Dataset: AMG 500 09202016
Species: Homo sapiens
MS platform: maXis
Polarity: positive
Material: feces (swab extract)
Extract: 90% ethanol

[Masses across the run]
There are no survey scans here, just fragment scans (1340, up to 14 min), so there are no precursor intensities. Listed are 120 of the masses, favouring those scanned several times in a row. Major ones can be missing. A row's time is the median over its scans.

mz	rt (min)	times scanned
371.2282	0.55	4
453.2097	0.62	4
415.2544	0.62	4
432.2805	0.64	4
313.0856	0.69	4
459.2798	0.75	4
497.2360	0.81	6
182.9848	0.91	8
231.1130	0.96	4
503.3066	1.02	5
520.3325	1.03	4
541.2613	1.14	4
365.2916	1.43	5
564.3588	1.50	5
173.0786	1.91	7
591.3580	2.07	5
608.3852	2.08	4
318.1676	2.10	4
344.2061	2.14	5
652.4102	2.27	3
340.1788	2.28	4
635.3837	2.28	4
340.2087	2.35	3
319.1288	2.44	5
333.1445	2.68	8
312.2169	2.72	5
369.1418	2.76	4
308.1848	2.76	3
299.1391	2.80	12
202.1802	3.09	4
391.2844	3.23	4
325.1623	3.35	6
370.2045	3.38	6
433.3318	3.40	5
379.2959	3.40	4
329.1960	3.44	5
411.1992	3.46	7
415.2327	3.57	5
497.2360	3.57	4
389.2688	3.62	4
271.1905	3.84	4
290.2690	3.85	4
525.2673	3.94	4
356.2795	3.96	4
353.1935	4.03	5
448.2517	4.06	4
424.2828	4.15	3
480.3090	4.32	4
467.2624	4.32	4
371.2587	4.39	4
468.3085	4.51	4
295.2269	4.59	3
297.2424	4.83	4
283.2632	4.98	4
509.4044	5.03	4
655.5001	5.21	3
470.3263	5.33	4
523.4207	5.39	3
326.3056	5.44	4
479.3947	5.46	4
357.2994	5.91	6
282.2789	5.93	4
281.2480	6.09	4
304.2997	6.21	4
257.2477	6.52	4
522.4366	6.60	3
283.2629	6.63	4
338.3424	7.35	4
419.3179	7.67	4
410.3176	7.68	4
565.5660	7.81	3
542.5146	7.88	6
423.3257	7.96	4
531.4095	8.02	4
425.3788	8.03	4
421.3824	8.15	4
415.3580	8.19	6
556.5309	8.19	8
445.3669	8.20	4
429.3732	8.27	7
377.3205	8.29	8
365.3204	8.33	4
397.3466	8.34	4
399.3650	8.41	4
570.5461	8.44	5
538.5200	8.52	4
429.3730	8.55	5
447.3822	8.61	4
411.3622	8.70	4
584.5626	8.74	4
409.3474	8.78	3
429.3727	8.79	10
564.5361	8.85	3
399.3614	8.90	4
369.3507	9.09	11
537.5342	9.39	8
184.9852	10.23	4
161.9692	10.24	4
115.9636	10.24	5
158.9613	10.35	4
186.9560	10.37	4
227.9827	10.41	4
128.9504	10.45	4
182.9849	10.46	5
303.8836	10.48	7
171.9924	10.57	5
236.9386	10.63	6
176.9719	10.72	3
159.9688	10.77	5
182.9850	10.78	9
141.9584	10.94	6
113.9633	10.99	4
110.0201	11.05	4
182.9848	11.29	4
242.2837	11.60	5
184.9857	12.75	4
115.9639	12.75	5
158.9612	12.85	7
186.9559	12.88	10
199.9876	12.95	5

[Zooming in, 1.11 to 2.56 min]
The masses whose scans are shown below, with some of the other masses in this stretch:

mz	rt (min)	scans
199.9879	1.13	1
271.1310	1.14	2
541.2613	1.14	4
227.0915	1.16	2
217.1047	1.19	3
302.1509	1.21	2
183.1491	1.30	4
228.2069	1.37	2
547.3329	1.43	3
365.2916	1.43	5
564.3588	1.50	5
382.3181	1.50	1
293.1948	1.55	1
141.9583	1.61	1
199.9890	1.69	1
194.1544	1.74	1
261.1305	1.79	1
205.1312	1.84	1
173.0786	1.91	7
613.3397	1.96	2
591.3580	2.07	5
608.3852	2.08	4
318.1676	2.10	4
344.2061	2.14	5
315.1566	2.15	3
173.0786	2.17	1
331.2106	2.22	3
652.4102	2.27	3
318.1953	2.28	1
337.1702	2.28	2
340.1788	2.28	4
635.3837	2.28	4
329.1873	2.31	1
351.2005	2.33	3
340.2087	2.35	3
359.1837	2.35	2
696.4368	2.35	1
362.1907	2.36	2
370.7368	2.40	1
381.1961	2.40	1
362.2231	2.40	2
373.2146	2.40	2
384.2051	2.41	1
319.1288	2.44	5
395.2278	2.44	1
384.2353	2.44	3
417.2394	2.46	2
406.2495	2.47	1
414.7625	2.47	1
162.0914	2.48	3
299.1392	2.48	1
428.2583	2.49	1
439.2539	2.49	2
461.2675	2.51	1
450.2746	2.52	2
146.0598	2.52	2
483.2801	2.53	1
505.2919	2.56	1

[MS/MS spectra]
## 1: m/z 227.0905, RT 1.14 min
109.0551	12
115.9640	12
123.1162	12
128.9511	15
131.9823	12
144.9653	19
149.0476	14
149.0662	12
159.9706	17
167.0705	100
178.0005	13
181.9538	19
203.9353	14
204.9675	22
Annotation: By mass alone: 167.0705 C9H11O3+, 123.1162 C9H15+. No confident formula. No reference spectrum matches.

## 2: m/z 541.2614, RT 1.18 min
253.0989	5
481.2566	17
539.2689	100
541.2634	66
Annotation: Tentative composition C22H46KO12+. This ion alone may not settle the call. Much of the strong signal is not assigned to this ion.

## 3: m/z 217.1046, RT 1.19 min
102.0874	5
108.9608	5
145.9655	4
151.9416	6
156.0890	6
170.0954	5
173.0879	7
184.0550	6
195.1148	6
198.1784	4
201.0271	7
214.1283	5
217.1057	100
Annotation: Tentative composition C9H14N4NaO+. A better scan would help confirm this.

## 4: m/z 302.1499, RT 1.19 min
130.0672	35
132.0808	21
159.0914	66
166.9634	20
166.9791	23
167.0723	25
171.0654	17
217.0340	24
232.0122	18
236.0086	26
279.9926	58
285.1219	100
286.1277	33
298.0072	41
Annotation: Ion C16H20N3O3+, likely [M+H]+ of C16H19N3O3; structure open. Much of the strong signal is not assigned to this ion.

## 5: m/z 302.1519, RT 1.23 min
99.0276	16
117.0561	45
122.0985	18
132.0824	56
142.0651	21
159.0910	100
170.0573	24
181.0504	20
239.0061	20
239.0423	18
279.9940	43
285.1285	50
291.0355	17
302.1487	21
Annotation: By mass alone: 142.0651 C10H8N+. No confident formula. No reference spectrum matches.

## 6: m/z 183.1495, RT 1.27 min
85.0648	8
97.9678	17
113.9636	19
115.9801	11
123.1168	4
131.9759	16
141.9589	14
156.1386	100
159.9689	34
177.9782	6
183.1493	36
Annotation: Ion C10H19N2O+, likely [M+H]+ of C10H18N2O; structure open.

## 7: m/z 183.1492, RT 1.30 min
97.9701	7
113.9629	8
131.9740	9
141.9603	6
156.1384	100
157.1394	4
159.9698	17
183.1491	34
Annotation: Ion C10H19N2O+, likely [M+H]+ of C10H18N2O; structure open.
Peak assignments:
- 156.1384 = C9H18NO+
- 183.1491 = precursor

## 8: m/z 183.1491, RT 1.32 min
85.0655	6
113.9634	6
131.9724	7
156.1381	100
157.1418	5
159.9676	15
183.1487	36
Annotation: Ion C10H19N2O+, likely [M+H]+ of C10H18N2O; structure open.
Peak assignments:
- 85.0655 = C5H9O+
- 156.1381 = C9H18NO+
- 183.1487 = precursor

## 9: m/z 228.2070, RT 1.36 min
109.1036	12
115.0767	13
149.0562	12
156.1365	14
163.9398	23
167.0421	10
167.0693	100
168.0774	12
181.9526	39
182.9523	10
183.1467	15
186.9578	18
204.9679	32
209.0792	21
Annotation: Tentative composition C12H26N3O+. The call may need more than this one scan. Much of the strong signal is not assigned to this ion.

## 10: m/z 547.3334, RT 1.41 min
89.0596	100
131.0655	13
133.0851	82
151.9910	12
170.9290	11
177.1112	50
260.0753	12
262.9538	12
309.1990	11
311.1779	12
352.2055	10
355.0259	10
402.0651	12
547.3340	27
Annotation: Likely dodecaethylene glycol, OCCOCCOCCOCCOCCOCCOCCOCCOCCOCCOCCOCCO (C24H50O13, [M+H]+). Class: Organooxygen compounds.
Chance of each structure for C24H50O13 [M+H]+:
- dodecaethylene glycol, OCCOCCOCCOCCOCCOCCOCCOCCOCCOCCOCCOCCO: 79%
- OCCOCCOCCOCCOCCOCCCCOCCOCCOCCOCCOCCOO: 7%
- other: 14%
Peak assignments:
- 89.0596 = C4H9O2+ from *CCOCCO
- 133.0851 = C6H13O3+ from *CCOCCOCCO
- 177.1112 = C8H17O4+ from *CCOCCOCCOCCO
- 547.3340 = precursor

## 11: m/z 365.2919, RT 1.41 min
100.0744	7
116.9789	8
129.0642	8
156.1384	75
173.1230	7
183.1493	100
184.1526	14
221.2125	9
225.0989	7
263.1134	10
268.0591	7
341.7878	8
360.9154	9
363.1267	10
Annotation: The ion is C20H37N4O2+. A better scan would help confirm this.
Peak assignments:
- 156.1384 = C9H18NO+
- 183.1493 = C10H19N2O+

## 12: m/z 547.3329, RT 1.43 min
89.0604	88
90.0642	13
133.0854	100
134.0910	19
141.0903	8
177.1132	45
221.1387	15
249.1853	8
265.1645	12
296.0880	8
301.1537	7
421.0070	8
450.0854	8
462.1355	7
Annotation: Likely dodecaethylene glycol, OCCOCCOCCOCCOCCOCCOCCOCCOCCOCCOCCOCCO (C24H50O13, [M+H]+). Class: Organooxygen compounds.
Chance of each structure for C24H50O13 [M+H]+:
- dodecaethylene glycol, OCCOCCOCCOCCOCCOCCOCCOCCOCCOCCOCCOCCO: 82%
- OCCOCCOCCOCCOCCOCCCCOCCOCCOCCOCCOCCOO: 6%
- other: 12%
Peak assignments:
- 89.0604 = C4H9O2+ from *CCOCCO
- 133.0854 = C6H13O3+ from *CCOCCOCCO
- 141.0903 = C8H13O2+
- 221.1387 = C10H21O5+ from *CCOCCOCCOCCOCCO
- 249.1853 = C16H25O2+
- 265.1645 = C12H25O6+ from *CCOCCOCCOCCOCCOCCO

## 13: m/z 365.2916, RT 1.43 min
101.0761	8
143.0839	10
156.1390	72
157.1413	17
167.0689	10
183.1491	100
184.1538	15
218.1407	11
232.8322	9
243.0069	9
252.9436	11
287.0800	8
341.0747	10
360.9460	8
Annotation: The ion is C20H37N4O2+. A better scan would help confirm this.

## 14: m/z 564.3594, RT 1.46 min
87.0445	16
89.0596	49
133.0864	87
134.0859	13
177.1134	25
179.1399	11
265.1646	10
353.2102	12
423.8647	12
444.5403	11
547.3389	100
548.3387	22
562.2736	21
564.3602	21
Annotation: Comes out with scan 10, and together they fit one molecule, C24H50O13, as [M+H]+ there and [M+NH4]+ here. The ion is then C24H54NO13+.

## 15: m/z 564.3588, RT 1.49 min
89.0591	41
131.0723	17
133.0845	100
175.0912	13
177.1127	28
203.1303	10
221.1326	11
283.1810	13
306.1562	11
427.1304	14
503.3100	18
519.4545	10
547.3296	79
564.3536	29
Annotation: Appears at about the same time as scan 10, and the two masses fit one molecule, C24H50O13, as [M+H]+ there and [M+NH4]+ here. That would make the ion C24H54NO13+.

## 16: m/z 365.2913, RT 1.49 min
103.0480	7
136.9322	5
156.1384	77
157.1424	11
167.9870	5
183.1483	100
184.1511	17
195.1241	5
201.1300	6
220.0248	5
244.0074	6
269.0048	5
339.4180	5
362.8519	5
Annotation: Tentative composition C20H37N4O2+. This ion alone may not settle the call.
Peak assignments:
- 156.1384 = C9H18NO+
- 183.1483 = C10H19N2O+
- 195.1241 = C9H15N4O+

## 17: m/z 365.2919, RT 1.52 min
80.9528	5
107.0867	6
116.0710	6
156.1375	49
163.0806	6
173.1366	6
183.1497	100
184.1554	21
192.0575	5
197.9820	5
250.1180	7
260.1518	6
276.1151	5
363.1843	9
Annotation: Tentative composition C20H37N4O2+. A better scan would help confirm this.
Peak assignments:
- 116.0710 = C5H10NO2+
- 156.1375 = C9H18NO+
- 183.1497 = C10H19N2O+

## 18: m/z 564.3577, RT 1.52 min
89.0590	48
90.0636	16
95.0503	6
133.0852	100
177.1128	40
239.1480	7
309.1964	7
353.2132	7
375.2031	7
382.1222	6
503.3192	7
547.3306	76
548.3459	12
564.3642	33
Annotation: Elutes with scan 10, and together they fit one molecule, C24H50O13, as [M+H]+ there and [M+NH4]+ here. Likely dodecaethylene glycol, OCCOCCOCCOCCOCCOCCOCCOCCOCCOCCOCCOCCO (C24H50O13, [M+NH4]+). A better scan would help confirm this.
Chance of each structure for C24H50O13 [M+NH4]+:
- dodecaethylene glycol, OCCOCCOCCOCCOCCOCCOCCOCCOCCOCCOCCOCCO: 79%
- other: 21%
Peak assignments:
- 89.0590 = C4H9O2+ from *CCOCCO
- 133.0852 = C6H13O3+ from *CCOCCOCCO
- 239.1480 = C10H23O6+ from *OCCOCCOCCOCCOCCO
- 547.3306 = C24H51O13+
- 564.3642 = precursor

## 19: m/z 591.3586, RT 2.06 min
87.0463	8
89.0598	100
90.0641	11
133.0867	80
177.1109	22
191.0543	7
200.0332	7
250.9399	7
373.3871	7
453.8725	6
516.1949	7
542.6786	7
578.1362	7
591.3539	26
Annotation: Likely HO-PEG13-OH, OCCOCCOCCOCCOCCOCCOCCOCCOCCOCCOCCOCCOCCO (C26H54O14, [M+H]+). Class: Organooxygen compounds.
Chance of each structure for C26H54O14 [M+H]+:
- HO-PEG13-OH, OCCOCCOCCOCCOCCOCCOCCOCCOCCOCCOCCOCCOCCO: 85%
- other: 15%
Peak assignments:
- 89.0598 = C4H9O2+ from *CCOCCO
- 177.1109 = C8H17O4+ from *CCOCCOCCOCCO
- 191.0543 = C7H11O6+
- 591.3539 = precursor

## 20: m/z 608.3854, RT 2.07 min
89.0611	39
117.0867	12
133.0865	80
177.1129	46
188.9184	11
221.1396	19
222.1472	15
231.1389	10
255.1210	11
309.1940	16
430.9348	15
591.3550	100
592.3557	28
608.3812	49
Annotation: Comes out with scan 19, and together they fit one molecule, C26H54O14, as [M+H]+ there and [M+NH4]+ here. C26H54O14, seen as [M+NH4]+; assigned to HO-PEG13-OH, OCCOCCOCCOCCOCCOCCOCCOCCOCCOCCOCCOCCOCCO. Class: Organooxygen compounds.
Chance of each structure for C26H54O14 [M+NH4]+:
- HO-PEG13-OH, OCCOCCOCCOCCOCCOCCOCCOCCOCCOCCOCCOCCOCCO: 100%
- other: 0%
Peak assignments:
- 133.0865 = C6H13O3+ from *CCOCCOCCO
- 221.1396 = C13H19NO2+•
- 222.1472 = C13H20NO2+
- 255.1210 = C13H19O5+
- 309.1940 = C17H27NO4+•
- 591.3550 = C26H55O14+
- 608.3812 = precursor

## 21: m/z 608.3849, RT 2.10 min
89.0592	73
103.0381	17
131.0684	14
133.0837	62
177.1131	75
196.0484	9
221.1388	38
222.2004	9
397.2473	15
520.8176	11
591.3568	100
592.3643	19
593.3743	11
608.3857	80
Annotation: Elutes with scan 19, and the two masses fit one molecule, C26H54O14, as [M+H]+ there and [M+NH4]+ here. C26H54O14, seen as [M+NH4]+; assigned to HO-PEG13-OH, OCCOCCOCCOCCOCCOCCOCCOCCOCCOCCOCCOCCOCCO. Class: Organooxygen compounds.
Chance of each structure for C26H54O14 [M+NH4]+:
- HO-PEG13-OH, OCCOCCOCCOCCOCCOCCOCCOCCOCCOCCOCCOCCOCCO: 92%
- other: 8%
Peak assignments:
- 89.0592 = C4H9O2+ from *CCOCCO
- 103.0381 = C4H7O3+
- 221.1388 = C10H21O5+ from *CCOCCOCCOCCOCCO
- 591.3568 = C26H55O14+
- 608.3857 = precursor

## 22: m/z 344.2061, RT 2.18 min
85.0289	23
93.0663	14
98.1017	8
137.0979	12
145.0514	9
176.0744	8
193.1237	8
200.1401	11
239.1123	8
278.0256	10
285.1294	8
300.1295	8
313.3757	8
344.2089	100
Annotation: By mass alone: 85.0289 C4H5O2+. No confident formula. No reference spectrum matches.

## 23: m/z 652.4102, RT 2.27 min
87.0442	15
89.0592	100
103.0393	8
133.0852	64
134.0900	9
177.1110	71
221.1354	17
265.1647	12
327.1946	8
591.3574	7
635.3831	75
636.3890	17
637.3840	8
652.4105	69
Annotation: Formula C28H58O15, ion [M+NH4]+. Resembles HO-PEG14-OH (OCCOCCOCCOCCOCCOCCOCCOCCOCCOCCOCCOCCOCCOCCO) but not peak for peak; possibly an isomer.
Peak assignments:
- 87.0442 = C4H7O2+
- 89.0592 = C4H9O2+
- 133.0852 = C6H13O3+
- 177.1110 = C8H17O4+
- 652.4105 = precursor

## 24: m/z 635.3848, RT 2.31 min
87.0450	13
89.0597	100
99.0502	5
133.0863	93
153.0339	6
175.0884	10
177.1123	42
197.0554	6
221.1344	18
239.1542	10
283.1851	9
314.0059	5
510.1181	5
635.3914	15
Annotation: Elutes with scan 23, and the two masses fit one molecule, C28H58O15, as [M+NH4]+ there and [M+H]+ here. Likely HO-PEG14-OH, OCCOCCOCCOCCOCCOCCOCCOCCOCCOCCOCCOCCOCCOCCO (C28H58O15, [M+H]+). Class: Organooxygen compounds.
Chance of each structure for C28H58O15 [M+H]+:
- HO-PEG14-OH, OCCOCCOCCOCCOCCOCCOCCOCCOCCOCCOCCOCCOCCOCCO: 85%
- other: 15%
Peak assignments:
- 89.0597 = C4H9O2+ from *CCOCCO
- 133.0863 = C6H13O3+ from *CCOCCOCCO
- 177.1123 = C8H17O4+ from *CCOCCOCCOCCO

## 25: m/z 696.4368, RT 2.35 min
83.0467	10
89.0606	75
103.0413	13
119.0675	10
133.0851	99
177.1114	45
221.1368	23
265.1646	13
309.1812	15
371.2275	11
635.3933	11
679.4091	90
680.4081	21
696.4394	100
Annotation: The ion is C30H66NO16+.
Peak assignments:
- 133.0851 = C6H13O3+
- 177.1114 = C8H17O4+
- 221.1368 = C10H21O5+
- 265.1646 = C12H25O6+
- 371.2275 = C16H35O9+
- 679.4091 = C30H63O16+
- 680.4081 = C29H62NO16+
- 696.4394 = precursor

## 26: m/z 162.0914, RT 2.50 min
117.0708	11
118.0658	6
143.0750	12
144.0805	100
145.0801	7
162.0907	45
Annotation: Tentative composition C10H12NO+. This ion alone may not settle the call.
Peak assignments:
- 118.0658 = C8H8N+
- 144.0805 = C10H10N+
- 162.0907 = precursor

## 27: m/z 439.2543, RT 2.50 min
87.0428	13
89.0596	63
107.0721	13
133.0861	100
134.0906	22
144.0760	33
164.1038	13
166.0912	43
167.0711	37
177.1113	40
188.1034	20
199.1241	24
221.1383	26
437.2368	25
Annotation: By mass alone: 144.0760 C5H10N3O2+, 133.0861 C6H13O3+, 89.0596 C4H9O2+. Possible markers: 133.0861 (polyethylene glycol unit), 89.0596 (polyethylene glycol unit). No confident formula. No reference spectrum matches.

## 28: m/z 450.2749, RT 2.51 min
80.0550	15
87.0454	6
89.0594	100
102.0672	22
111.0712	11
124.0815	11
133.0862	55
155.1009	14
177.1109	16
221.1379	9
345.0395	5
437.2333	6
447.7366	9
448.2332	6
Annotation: By mass alone: 133.0862 C6H13O3+, 89.0594 C4H9O2+. Possible markers: 133.0862 (polyethylene glycol unit), 89.0594 (polyethylene glycol unit). No confident formula. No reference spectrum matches.

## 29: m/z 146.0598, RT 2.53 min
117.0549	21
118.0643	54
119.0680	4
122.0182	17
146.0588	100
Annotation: The ion is C9H8NO+.
Peak assignments:
- 118.0643 = C8H8N+
- 146.0588 = precursor

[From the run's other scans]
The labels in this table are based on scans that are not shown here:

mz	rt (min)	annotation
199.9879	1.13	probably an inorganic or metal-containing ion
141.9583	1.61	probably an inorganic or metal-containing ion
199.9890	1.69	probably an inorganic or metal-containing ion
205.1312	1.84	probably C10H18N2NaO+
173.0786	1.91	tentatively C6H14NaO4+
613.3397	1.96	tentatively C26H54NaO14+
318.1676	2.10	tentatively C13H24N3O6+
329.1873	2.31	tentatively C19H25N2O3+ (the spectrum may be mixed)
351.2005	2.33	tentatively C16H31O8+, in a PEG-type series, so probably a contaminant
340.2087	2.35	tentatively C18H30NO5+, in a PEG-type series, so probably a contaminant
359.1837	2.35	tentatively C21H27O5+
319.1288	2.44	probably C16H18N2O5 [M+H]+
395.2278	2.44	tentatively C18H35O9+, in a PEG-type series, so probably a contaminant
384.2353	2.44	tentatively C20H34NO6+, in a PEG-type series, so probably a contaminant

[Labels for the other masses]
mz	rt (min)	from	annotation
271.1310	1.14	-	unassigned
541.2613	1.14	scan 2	tentatively C22H46KO12+ (the spectrum may be mixed)
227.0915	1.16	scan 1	unassigned
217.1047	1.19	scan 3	tentatively C9H14N4NaO+
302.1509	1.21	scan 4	probably C16H19N3O3 [M+H]+ (the spectrum may be mixed)
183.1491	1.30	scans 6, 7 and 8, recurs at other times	probably C10H18N2O [M+H]+ (perhaps background, or a peak's tail)
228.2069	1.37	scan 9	tentatively C12H26N3O+ (the spectrum may be mixed)
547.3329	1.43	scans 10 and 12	likely dodecaethylene glycol, C24H50O13 [M+H]+, usually a lab contaminant
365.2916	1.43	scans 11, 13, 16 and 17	probably C20H37N4O2+
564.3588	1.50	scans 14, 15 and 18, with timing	probably [M+NH4]+ of the molecule that gives 547.3329 (likely dodecaethylene glycol), usually a lab contaminant
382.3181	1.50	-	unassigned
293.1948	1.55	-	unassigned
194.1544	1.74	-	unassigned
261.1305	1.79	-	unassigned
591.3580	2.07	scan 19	likely HO-PEG13-OH, C26H54O14 [M+H]+, usually a lab contaminant
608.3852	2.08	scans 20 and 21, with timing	probably [M+NH4]+ of the molecule that gives 591.3580 (likely HO-PEG13-OH), usually a lab contaminant
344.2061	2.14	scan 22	unassigned
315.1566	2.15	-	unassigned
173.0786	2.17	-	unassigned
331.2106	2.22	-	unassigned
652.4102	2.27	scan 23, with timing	probably [M+NH4]+ of the molecule that gives 635.3837 (likely HO-PEG14-OH), usually a lab contaminant
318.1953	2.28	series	likely a PEG-type polymer or detergent, in a series with steps of C2H4O
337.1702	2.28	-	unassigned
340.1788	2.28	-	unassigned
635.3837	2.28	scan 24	likely HO-PEG14-OH, C28H58O15 [M+H]+, usually a lab contaminant
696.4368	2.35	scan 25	C30H66NO16+
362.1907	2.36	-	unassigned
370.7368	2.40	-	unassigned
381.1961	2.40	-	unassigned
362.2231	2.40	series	likely a PEG-type polymer or detergent, in a series with steps of C2H4O
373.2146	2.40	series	likely a PEG-type polymer or detergent, in a series with steps of C2H4O
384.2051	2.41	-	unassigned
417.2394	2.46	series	likely a PEG-type polymer or detergent, in a series with steps of C2H4O
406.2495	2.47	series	likely a PEG-type polymer or detergent, in a series with steps of C2H4O
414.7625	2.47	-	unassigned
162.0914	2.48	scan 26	tentatively C10H12NO+
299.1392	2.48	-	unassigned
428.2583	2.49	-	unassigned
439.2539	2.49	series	likely a PEG-type polymer or detergent, in a series with steps of C2H4O
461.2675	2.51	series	likely a PEG-type polymer or detergent, in a series with steps of C2H4O
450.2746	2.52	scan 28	unassigned
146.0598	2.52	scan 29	C9H8NO+
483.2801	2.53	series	likely a PEG-type polymer or detergent, in a series with steps of C2H4O
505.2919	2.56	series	likely a PEG-type polymer or detergent, in a series with steps of C2H4O

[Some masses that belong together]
- At 1.43 min, 2 masses probably come from one molecule, likely dodecaethylene glycol (C24H50O13), usually a lab contaminant: 547.3329 [M+H]+ and 564.3588 [M+NH4]+.
- At 2.07 min, 2 masses probably come from one molecule, likely HO-PEG13-OH (C26H54O14), usually a lab contaminant: 591.3580 [M+H]+ and 608.3852 [M+NH4]+.
- At 2.28 min, 2 masses probably come from one molecule, likely HO-PEG14-OH (C28H58O15), usually a lab contaminant: 635.3837 [M+H]+ and 652.4102 [M+NH4]+.